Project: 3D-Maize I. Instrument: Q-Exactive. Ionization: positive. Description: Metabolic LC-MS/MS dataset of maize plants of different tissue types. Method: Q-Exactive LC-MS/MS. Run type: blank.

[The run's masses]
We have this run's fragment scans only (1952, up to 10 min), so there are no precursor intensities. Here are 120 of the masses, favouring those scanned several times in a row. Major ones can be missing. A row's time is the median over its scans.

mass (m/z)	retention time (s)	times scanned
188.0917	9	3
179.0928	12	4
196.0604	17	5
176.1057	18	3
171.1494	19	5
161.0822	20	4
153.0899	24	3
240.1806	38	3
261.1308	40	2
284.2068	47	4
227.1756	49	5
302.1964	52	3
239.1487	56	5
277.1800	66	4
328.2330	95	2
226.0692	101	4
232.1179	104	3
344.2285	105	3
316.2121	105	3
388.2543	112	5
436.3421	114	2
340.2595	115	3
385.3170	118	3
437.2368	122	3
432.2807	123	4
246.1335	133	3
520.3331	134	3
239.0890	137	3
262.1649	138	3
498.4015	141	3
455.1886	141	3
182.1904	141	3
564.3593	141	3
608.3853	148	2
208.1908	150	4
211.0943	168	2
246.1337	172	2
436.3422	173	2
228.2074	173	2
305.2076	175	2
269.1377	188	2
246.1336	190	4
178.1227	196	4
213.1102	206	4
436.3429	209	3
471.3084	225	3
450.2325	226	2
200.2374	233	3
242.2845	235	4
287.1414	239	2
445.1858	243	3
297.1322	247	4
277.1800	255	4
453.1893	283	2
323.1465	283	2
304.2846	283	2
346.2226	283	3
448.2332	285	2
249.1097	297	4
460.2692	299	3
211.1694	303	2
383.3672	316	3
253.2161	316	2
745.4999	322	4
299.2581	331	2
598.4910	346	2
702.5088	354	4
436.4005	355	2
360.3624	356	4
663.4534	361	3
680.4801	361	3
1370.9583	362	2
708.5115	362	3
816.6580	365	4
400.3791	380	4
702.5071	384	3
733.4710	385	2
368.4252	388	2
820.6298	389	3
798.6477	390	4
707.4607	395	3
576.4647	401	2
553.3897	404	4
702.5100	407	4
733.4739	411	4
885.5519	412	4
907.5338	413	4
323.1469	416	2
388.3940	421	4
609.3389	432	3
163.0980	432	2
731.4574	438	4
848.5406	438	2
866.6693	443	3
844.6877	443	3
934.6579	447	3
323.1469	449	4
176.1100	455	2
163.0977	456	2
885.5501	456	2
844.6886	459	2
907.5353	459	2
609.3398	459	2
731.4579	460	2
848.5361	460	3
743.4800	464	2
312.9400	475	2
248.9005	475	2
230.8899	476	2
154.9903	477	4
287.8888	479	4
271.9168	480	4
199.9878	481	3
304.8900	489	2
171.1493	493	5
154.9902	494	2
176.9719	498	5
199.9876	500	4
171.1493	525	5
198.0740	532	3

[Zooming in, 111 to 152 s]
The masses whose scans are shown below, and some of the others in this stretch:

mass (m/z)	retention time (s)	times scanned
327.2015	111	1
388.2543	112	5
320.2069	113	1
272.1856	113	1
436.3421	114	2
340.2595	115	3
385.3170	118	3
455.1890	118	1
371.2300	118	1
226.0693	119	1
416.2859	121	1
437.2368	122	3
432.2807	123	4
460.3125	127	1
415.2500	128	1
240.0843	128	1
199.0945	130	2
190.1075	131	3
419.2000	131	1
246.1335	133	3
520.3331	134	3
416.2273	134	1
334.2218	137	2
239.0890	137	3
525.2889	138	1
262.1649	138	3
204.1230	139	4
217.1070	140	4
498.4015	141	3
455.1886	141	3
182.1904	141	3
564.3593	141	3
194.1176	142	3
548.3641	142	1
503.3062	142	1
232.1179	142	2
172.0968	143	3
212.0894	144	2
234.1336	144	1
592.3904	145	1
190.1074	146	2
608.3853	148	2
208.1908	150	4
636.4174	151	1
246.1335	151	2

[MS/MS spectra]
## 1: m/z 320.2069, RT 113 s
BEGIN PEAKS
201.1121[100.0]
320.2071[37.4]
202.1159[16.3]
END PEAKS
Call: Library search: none. Tentative formulas, best first: C15H30NO6+, score 0.40.

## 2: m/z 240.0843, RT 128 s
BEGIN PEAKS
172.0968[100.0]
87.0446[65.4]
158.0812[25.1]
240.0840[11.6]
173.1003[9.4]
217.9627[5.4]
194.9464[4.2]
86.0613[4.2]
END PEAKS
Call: Likely formula C9H15NO5 ([M+Na]+, ion C9H15NNaO5+). (p = 0.92). Likely class: Carboxylic acids and derivatives. This ion alone may not settle the call.
Assigned peaks:
- 240.0840 C9H15NNaO5+ (precursor)
- 172.0968 C8H14NO3+ (CHNaO2 lost)
- 158.0812 C7H12NO3+ (C2H3NaO2 lost)
- 87.0446 C4H7O2+
- 86.0613 C4H8NO+

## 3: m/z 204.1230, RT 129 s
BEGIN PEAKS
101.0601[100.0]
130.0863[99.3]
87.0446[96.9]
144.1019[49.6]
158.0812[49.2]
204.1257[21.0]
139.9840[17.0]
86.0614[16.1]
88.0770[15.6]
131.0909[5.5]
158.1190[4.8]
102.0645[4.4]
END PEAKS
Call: The ion is C9H18NO4+. (p = 0.99). Likely class: Carboxylic acids and derivatives.
Assigned peaks:
- 204.1257 C9H18NO4+ (precursor)
- 158.1190 C8H16NO2+ (CH2O2 lost)
- 158.0812 C7H12NO3+ (C2H6O lost)
- 144.1019 C7H14NO2+ (C2H4O2 lost)
- 130.0863 C6H12NO2+ (C3H6O2 lost)
- 101.0601 C5H9O2+
- 88.0770 C4H10NO+
- 87.0446 C4H7O2+

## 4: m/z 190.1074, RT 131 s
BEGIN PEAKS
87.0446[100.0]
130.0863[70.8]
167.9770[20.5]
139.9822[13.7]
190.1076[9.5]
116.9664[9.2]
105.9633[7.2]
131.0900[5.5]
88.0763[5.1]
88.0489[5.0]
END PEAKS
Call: The ion is C8H16NO4+. (p = 1.00). Likely class: Carboxylic acids and derivatives.
Assigned peaks:
- 190.1076 C8H16NO4+ (precursor)
- 130.0863 C6H12NO2+ (C2H4O2 lost)
- 88.0763 C4H10NO+
- 87.0446 C4H7O2+

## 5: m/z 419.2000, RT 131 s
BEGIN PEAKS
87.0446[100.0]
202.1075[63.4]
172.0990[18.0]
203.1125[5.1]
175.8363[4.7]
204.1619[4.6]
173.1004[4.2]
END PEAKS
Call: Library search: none. Tentative formulas, best first: C22H31N2O4S+, score 0.31. Small ions: 87.0446 C4H7O2+.

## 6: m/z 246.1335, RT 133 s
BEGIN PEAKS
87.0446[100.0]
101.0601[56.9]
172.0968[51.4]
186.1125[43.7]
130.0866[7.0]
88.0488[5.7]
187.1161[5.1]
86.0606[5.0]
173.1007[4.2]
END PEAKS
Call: Likely formula C11H19NO5 ([M+H]+, ion C11H20NO5+). (p = 0.91). Likely class: Carboxylic acids and derivatives.
Ranked candidates for C11H19NO5 [M+H]+:
- CCC(=O)OCCN(CCOC(C)=O)C(C)=O (in silico), p=14%
- CCC(=O)N(CCOC(C)=O)CCOC(C)=O (in silico), p=5%
- other, p=81%
Assigned peaks:
- 186.1125 C9H16NO3+ (C2H4O2 lost)
- 172.0968 C8H14NO3+ (C3H6O2 lost)
- 130.0866 C6H12NO2+
- 101.0601 C5H9O2+
- 87.0446 C4H7O2+
- 86.0606 C4H8NO+

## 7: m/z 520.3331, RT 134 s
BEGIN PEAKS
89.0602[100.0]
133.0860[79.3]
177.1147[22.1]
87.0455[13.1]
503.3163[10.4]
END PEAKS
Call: The ion is C22H50NO12+. (p = 0.98). Likely class: Organooxygen compounds.
Assigned peaks:
- 177.1147 C11H15NO+•
- 133.0860 C6H13O3+
- 89.0602 C4H9O2+

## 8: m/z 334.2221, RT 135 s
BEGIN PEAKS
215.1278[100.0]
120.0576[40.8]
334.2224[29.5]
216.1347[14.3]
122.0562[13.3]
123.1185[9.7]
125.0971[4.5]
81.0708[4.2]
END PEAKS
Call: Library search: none. Tentative formulas, best first: C16H32NO6+, score 0.61. If C16H32NO6+: peaks explained: 215.1278 C11H19O4+, 125.0971 C8H13O+, 81.0708 C6H9+.

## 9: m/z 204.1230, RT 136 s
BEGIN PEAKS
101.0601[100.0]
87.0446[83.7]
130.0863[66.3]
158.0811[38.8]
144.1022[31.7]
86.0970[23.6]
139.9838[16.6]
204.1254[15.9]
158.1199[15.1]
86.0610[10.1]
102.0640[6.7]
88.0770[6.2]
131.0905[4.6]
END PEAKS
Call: The ion is C9H18NO4+. (p = 0.99). Likely class: Carboxylic acids and derivatives.
Assigned peaks:
- 204.1254 C9H18NO4+ (precursor)
- 158.0811 C7H12NO3+ (C2H6O lost)
- 144.1022 C7H14NO2+ (C2H4O2 lost)
- 130.0863 C6H12NO2+ (C3H6O2 lost)
- 101.0601 C5H9O2+
- 88.0770 C4H10NO+
- 87.0446 C4H7O2+
- 86.0970 C5H12N+
- 86.0610 C4H8NO+

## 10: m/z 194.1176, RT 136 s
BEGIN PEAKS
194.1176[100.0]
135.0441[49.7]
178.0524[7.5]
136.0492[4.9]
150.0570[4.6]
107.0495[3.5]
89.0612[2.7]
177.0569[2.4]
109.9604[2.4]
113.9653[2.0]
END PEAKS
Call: The ion is C11H16NO2+. (p = 0.99).
Assigned peaks:
- 194.1176 C11H16NO2+ (precursor)
- 135.0441 C8H7O2+ (C3H9N lost)
- 107.0495 C7H7O+ (C4H9NO lost)

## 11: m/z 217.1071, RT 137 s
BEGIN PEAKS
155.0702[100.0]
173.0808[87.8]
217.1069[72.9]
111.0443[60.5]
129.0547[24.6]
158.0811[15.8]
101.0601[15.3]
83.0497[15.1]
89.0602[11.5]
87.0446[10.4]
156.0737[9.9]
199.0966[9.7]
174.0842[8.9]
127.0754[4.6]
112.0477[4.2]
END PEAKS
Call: The ion is C10H17O5+. (p = 0.99).
Assigned peaks:
- 217.1069 C10H17O5+ (precursor)
- 199.0966 C10H15O4+ (H2O lost)
- 173.0808 C8H13O4+ (C2H4O lost)
- 155.0702 C8H11O3+ (C2H6O2 lost)
- 129.0547 C6H9O3+ (C4H8O2 lost)
- 127.0754 C7H11O2+ (C3H6O3 lost)
- 111.0443 C6H7O2+
- 101.0601 C5H9O2+
- 89.0602 C4H9O2+
- 87.0446 C4H7O2+
- 83.0497 C5H7O+

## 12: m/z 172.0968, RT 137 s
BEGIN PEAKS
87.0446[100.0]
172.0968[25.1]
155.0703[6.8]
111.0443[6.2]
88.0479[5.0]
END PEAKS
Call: The ion is C8H14NO3+. (p = 0.99).
Assigned peaks:
- 172.0968 C8H14NO3+ (precursor)
- 155.0703 C8H11O3+ (NH3 lost)
- 111.0443 C6H7O2+ (C2H7NO lost)
- 87.0446 C4H7O2+ (C4H7NO lost)

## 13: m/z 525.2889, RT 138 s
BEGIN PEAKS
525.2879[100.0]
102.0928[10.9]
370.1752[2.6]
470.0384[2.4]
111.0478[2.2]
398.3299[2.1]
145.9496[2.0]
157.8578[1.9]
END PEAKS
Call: The ion is C22H46NaO12+. This ion alone may not settle the call.

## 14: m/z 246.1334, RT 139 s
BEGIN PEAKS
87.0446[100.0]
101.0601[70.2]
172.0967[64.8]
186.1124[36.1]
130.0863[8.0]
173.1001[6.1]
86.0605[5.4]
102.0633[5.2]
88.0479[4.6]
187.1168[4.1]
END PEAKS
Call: Likely formula C11H19NO5 ([M+H]+, ion C11H20NO5+). (p = 0.91). Likely class: Carboxylic acids and derivatives.
Ranked candidates for C11H19NO5 [M+H]+:
- CCC(=O)OCCN(CCOC(C)=O)C(C)=O (in silico), p=14%
- CCC(=O)N(CCOC(C)=O)CCOC(C)=O (in silico), p=5%
- other, p=81%
Assigned peaks:
- 186.1124 C9H16NO3+ (C2H4O2 lost)
- 172.0967 C8H14NO3+ (C3H6O2 lost)
- 130.0863 C6H12NO2+
- 101.0601 C5H9O2+
- 87.0446 C4H7O2+
- 86.0605 C4H8NO+

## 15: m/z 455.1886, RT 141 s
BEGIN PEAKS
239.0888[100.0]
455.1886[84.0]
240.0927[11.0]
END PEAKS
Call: The ion is C20H32NaO10+. (p = 0.91). Likely class: Carboxylic acids and derivatives. This ion alone may not settle the call.
Assigned peaks:
- 455.1886 C20H32NaO10+ (precursor)
- 239.0888 C10H16NaO5+

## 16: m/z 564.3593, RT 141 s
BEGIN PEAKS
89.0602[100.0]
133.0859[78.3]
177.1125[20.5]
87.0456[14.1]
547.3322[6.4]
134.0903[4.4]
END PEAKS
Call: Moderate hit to dodecaethylene glycol, OCCOCCOCCOCCOCCOCCOCCOCCOCCOCCOCCOCCO; C24H50O13 as [M+NH4]+. The formula is firmer than the structure. Compound class: Organic oxygen compounds / Organooxygen compounds.
Assigned peaks:
- 547.3322 C24H51O13+ (NH3 lost)
- 177.1125 C8H17O4+
- 133.0859 C6H13O3+
- 89.0602 C4H9O2+

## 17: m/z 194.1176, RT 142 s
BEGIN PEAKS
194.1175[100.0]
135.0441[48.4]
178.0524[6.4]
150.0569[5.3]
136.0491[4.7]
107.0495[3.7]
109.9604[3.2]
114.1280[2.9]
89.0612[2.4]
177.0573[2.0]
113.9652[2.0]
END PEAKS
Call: The ion is C11H16NO2+. (p = 0.99).
Assigned peaks:
- 194.1175 C11H16NO2+ (precursor)
- 135.0441 C8H7O2+ (C3H9N lost)
- 107.0495 C7H7O+ (C4H9NO lost)

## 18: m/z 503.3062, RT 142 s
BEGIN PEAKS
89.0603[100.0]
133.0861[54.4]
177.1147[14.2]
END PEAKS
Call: Best structure, with high confidence: undecaethylene glycol, OCCOCCOCCOCCOCCOCCOCCOCCOCCOCCOCCO (C22H46O12, [M+H]+). (p = 0.94). Likely class: Organooxygen compounds.
Ranked candidates for C22H46O12 [M+H]+:
- undecaethylene glycol, OCCOCCOCCOCCOCCOCCOCCOCCOCCOCCOCCO, p=94%
- other, p=6%
Assigned peaks:
- 133.0861 C6H13O3+ (*CCOCCOCCO)
- 89.0603 C4H9O2+ (*CCOCCO)

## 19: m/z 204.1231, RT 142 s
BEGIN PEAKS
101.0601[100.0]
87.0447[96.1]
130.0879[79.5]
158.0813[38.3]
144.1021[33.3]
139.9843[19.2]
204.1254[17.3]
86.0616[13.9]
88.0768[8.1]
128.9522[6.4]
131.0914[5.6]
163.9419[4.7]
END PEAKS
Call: The ion is C9H18NO4+. (p = 0.99). Likely class: Carboxylic acids and derivatives.
Assigned peaks:
- 204.1254 C9H18NO4+ (precursor)
- 158.0813 C7H12NO3+ (C2H6O lost)
- 144.1021 C7H14NO2+ (C2H4O2 lost)
- 101.0601 C5H9O2+
- 88.0768 C4H10NO+
- 87.0447 C4H7O2+

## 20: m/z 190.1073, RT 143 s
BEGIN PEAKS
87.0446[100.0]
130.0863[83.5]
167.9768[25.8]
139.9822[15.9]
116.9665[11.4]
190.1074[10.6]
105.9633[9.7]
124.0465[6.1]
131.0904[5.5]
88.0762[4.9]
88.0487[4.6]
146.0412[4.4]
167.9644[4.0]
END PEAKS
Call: The ion is C8H16NO4+. (p = 1.00). Likely class: Carboxylic acids and derivatives.
Assigned peaks:
- 190.1074 C8H16NO4+ (precursor)
- 130.0863 C6H12NO2+ (C2H4O2 lost)
- 88.0762 C4H10NO+
- 87.0446 C4H7O2+

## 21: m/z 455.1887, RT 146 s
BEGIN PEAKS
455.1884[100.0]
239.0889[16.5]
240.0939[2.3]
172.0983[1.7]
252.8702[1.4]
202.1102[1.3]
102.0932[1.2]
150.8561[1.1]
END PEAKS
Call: The ion is C20H32NaO10+. (p = 0.93). Likely class: Carboxylic acids and derivatives. This ion alone may not settle the call.
Assigned peaks:
- 455.1884 C20H32NaO10+ (precursor)
- 239.0889 C10H16NaO5+

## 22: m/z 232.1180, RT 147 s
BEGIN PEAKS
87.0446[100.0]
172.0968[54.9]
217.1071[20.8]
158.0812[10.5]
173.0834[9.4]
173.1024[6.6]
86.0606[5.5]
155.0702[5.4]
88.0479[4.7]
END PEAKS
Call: Likely formula C10H17NO5 ([M+H]+, ion C10H18NO5+). (p = 0.91). Likely class: Carboxylic acids and derivatives.
Ranked candidates for C10H17NO5 [M+H]+:
- 2-[acetyl(2-acetyloxyethyl)amino]ethyl acetate, CC(=O)OCCN(CCOC(C)=O)C(C)=O, p=16%
- other, p=84%
Assigned peaks:
- 172.0968 C8H14NO3+ (C2H4O2 lost)
- 158.0812 C7H12NO3+ (C3H6O2 lost)
- 155.0702 C8H11O3+ (C2H7NO2 lost)
- 87.0446 C4H7O2+
- 86.0606 C4H8NO+

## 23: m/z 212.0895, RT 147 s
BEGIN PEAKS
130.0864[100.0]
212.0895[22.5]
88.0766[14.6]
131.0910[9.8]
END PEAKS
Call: Likely formula C8H15NO4 ([M+Na]+, ion C8H15NNaO4+). (p = 0.93). Likely class: Carboxylic acids and derivatives.
Ranked candidates for C8H15NO4 [M+Na]+:
- CC(=O)OCCN(CCO)C(C)=O (in silico), p=20%
- 2-(2-acetyloxyethylamino)ethyl acetate, CC(=O)OCCNCCOC(C)=O, p=4%
- other, p=76%
Assigned peaks:
- 212.0895 C8H15NNaO4+ (precursor)
- 130.0864 C6H12NO2+ (C2H3NaO2 lost)
- 88.0766 C4H10NO+

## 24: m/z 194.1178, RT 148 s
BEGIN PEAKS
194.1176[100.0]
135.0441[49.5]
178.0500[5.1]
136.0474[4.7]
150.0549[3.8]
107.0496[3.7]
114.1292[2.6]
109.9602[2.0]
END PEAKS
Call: The ion is C11H16NO2+. (p = 0.99).
Assigned peaks:
- 194.1176 C11H16NO2+ (precursor)
- 150.0549 C8H8NO2+ (C3H8 lost)
- 135.0441 C8H7O2+ (C3H9N lost)
- 107.0496 C7H7O+ (C4H9NO lost)

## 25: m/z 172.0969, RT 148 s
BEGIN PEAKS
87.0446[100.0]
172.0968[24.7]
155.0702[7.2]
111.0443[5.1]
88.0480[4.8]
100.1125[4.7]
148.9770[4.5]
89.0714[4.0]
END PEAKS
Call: The ion is C8H14NO3+. (p = 0.99).
Assigned peaks:
- 172.0968 C8H14NO3+ (precursor)
- 155.0702 C8H11O3+ (NH3 lost)
- 111.0443 C6H7O2+ (C2H7NO lost)
- 100.1125 C6H14N+ (C2O3 lost)
- 87.0446 C4H7O2+ (C4H7NO lost)

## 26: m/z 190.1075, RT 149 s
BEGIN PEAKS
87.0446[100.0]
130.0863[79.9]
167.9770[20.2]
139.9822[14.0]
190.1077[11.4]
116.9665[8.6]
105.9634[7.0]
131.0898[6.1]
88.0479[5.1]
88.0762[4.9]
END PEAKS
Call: The ion is C8H16NO4+. (p = 1.00). Likely class: Carboxylic acids and derivatives.
Assigned peaks:
- 190.1077 C8H16NO4+ (precursor)
- 130.0863 C6H12NO2+ (C2H4O2 lost)
- 88.0762 C4H10NO+
- 87.0446 C4H7O2+

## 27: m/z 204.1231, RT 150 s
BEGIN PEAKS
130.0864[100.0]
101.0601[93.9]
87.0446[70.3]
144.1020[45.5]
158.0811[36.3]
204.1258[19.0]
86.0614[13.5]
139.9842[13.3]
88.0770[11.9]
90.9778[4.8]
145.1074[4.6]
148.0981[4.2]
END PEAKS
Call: The ion is C9H18NO4+. (p = 0.99). Likely class: Carboxylic acids and derivatives.
Assigned peaks:
- 204.1258 C9H18NO4+ (precursor)
- 158.0811 C7H12NO3+ (C2H6O lost)
- 148.0981 C6H14NO3+ (C3H4O lost)
- 144.1020 C7H14NO2+ (C2H4O2 lost)
- 130.0864 C6H12NO2+ (C3H6O2 lost)
- 101.0601 C5H9O2+
- 87.0446 C4H7O2+

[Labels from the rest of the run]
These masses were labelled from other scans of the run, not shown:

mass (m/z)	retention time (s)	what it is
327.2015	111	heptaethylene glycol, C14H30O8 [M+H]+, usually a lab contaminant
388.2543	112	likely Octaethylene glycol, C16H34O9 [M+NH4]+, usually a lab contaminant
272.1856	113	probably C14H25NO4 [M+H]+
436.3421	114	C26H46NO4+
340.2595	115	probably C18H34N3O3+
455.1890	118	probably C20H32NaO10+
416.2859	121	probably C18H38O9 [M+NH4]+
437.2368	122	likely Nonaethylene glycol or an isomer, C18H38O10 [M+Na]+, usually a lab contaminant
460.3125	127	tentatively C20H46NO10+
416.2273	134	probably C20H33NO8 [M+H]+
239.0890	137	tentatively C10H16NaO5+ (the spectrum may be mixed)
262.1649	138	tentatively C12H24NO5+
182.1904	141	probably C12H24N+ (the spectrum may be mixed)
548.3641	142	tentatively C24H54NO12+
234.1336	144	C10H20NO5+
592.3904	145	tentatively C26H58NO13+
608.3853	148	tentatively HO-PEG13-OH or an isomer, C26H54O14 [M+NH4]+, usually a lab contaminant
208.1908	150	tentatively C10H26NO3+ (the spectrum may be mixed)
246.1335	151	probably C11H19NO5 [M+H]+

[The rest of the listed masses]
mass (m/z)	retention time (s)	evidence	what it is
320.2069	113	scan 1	no label
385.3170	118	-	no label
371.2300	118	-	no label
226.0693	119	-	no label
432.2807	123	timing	probably [M+NH4]+ of the molecule that gives 437.2368 (likely Nonaethylene glycol or an isomer), usually a lab contaminant
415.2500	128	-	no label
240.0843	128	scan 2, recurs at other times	probably C9H15NO5 [M+Na]+ (perhaps background, or a peak's tail)
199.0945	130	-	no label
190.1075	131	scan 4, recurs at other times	C8H16NO4+ (perhaps background, or a peak's tail)
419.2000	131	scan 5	no label
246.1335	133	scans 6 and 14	probably C11H19NO5 [M+H]+
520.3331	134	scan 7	C22H50NO12+, in a PEG-type series, so probably a contaminant
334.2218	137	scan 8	no label
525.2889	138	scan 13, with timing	probably [M+Na]+ of the molecule that gives 503.3062 (undecaethylene glycol), usually a lab contaminant
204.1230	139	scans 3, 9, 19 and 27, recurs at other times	C9H18NO4+ (perhaps background, or a peak's tail)
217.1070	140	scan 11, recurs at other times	C10H17O5+ (perhaps background, or a peak's tail)
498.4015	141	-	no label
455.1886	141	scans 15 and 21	probably C20H32NaO10+
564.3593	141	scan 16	tentatively dodecaethylene glycol or an isomer, C24H50O13 [M+NH4]+, usually a lab contaminant
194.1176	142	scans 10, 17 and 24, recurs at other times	C11H16NO2+ (perhaps background, or a peak's tail)
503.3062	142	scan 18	undecaethylene glycol, C22H46O12 [M+H]+, usually a lab contaminant
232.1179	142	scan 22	probably C10H17NO5 [M+H]+
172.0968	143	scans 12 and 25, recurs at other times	C8H14NO3+ (perhaps background, or a peak's tail)
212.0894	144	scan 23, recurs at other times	probably C8H15NO4 [M+Na]+ (perhaps background, or a peak's tail)
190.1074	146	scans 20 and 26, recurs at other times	C8H16NO4+ (perhaps background, or a peak's tail)
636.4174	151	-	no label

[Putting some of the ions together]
- At 122 s, 2 masses probably come from one molecule, likely Nonaethylene glycol or an isomer (C18H38O10), usually a lab contaminant: 437.2368 [M+Na]+ and 432.2807 [M+NH4]+.
- At 142 s, 2 masses probably come from one molecule, undecaethylene glycol (C22H46O12), usually a lab contaminant: 503.3062 [M+H]+ and 525.2889 [M+Na]+.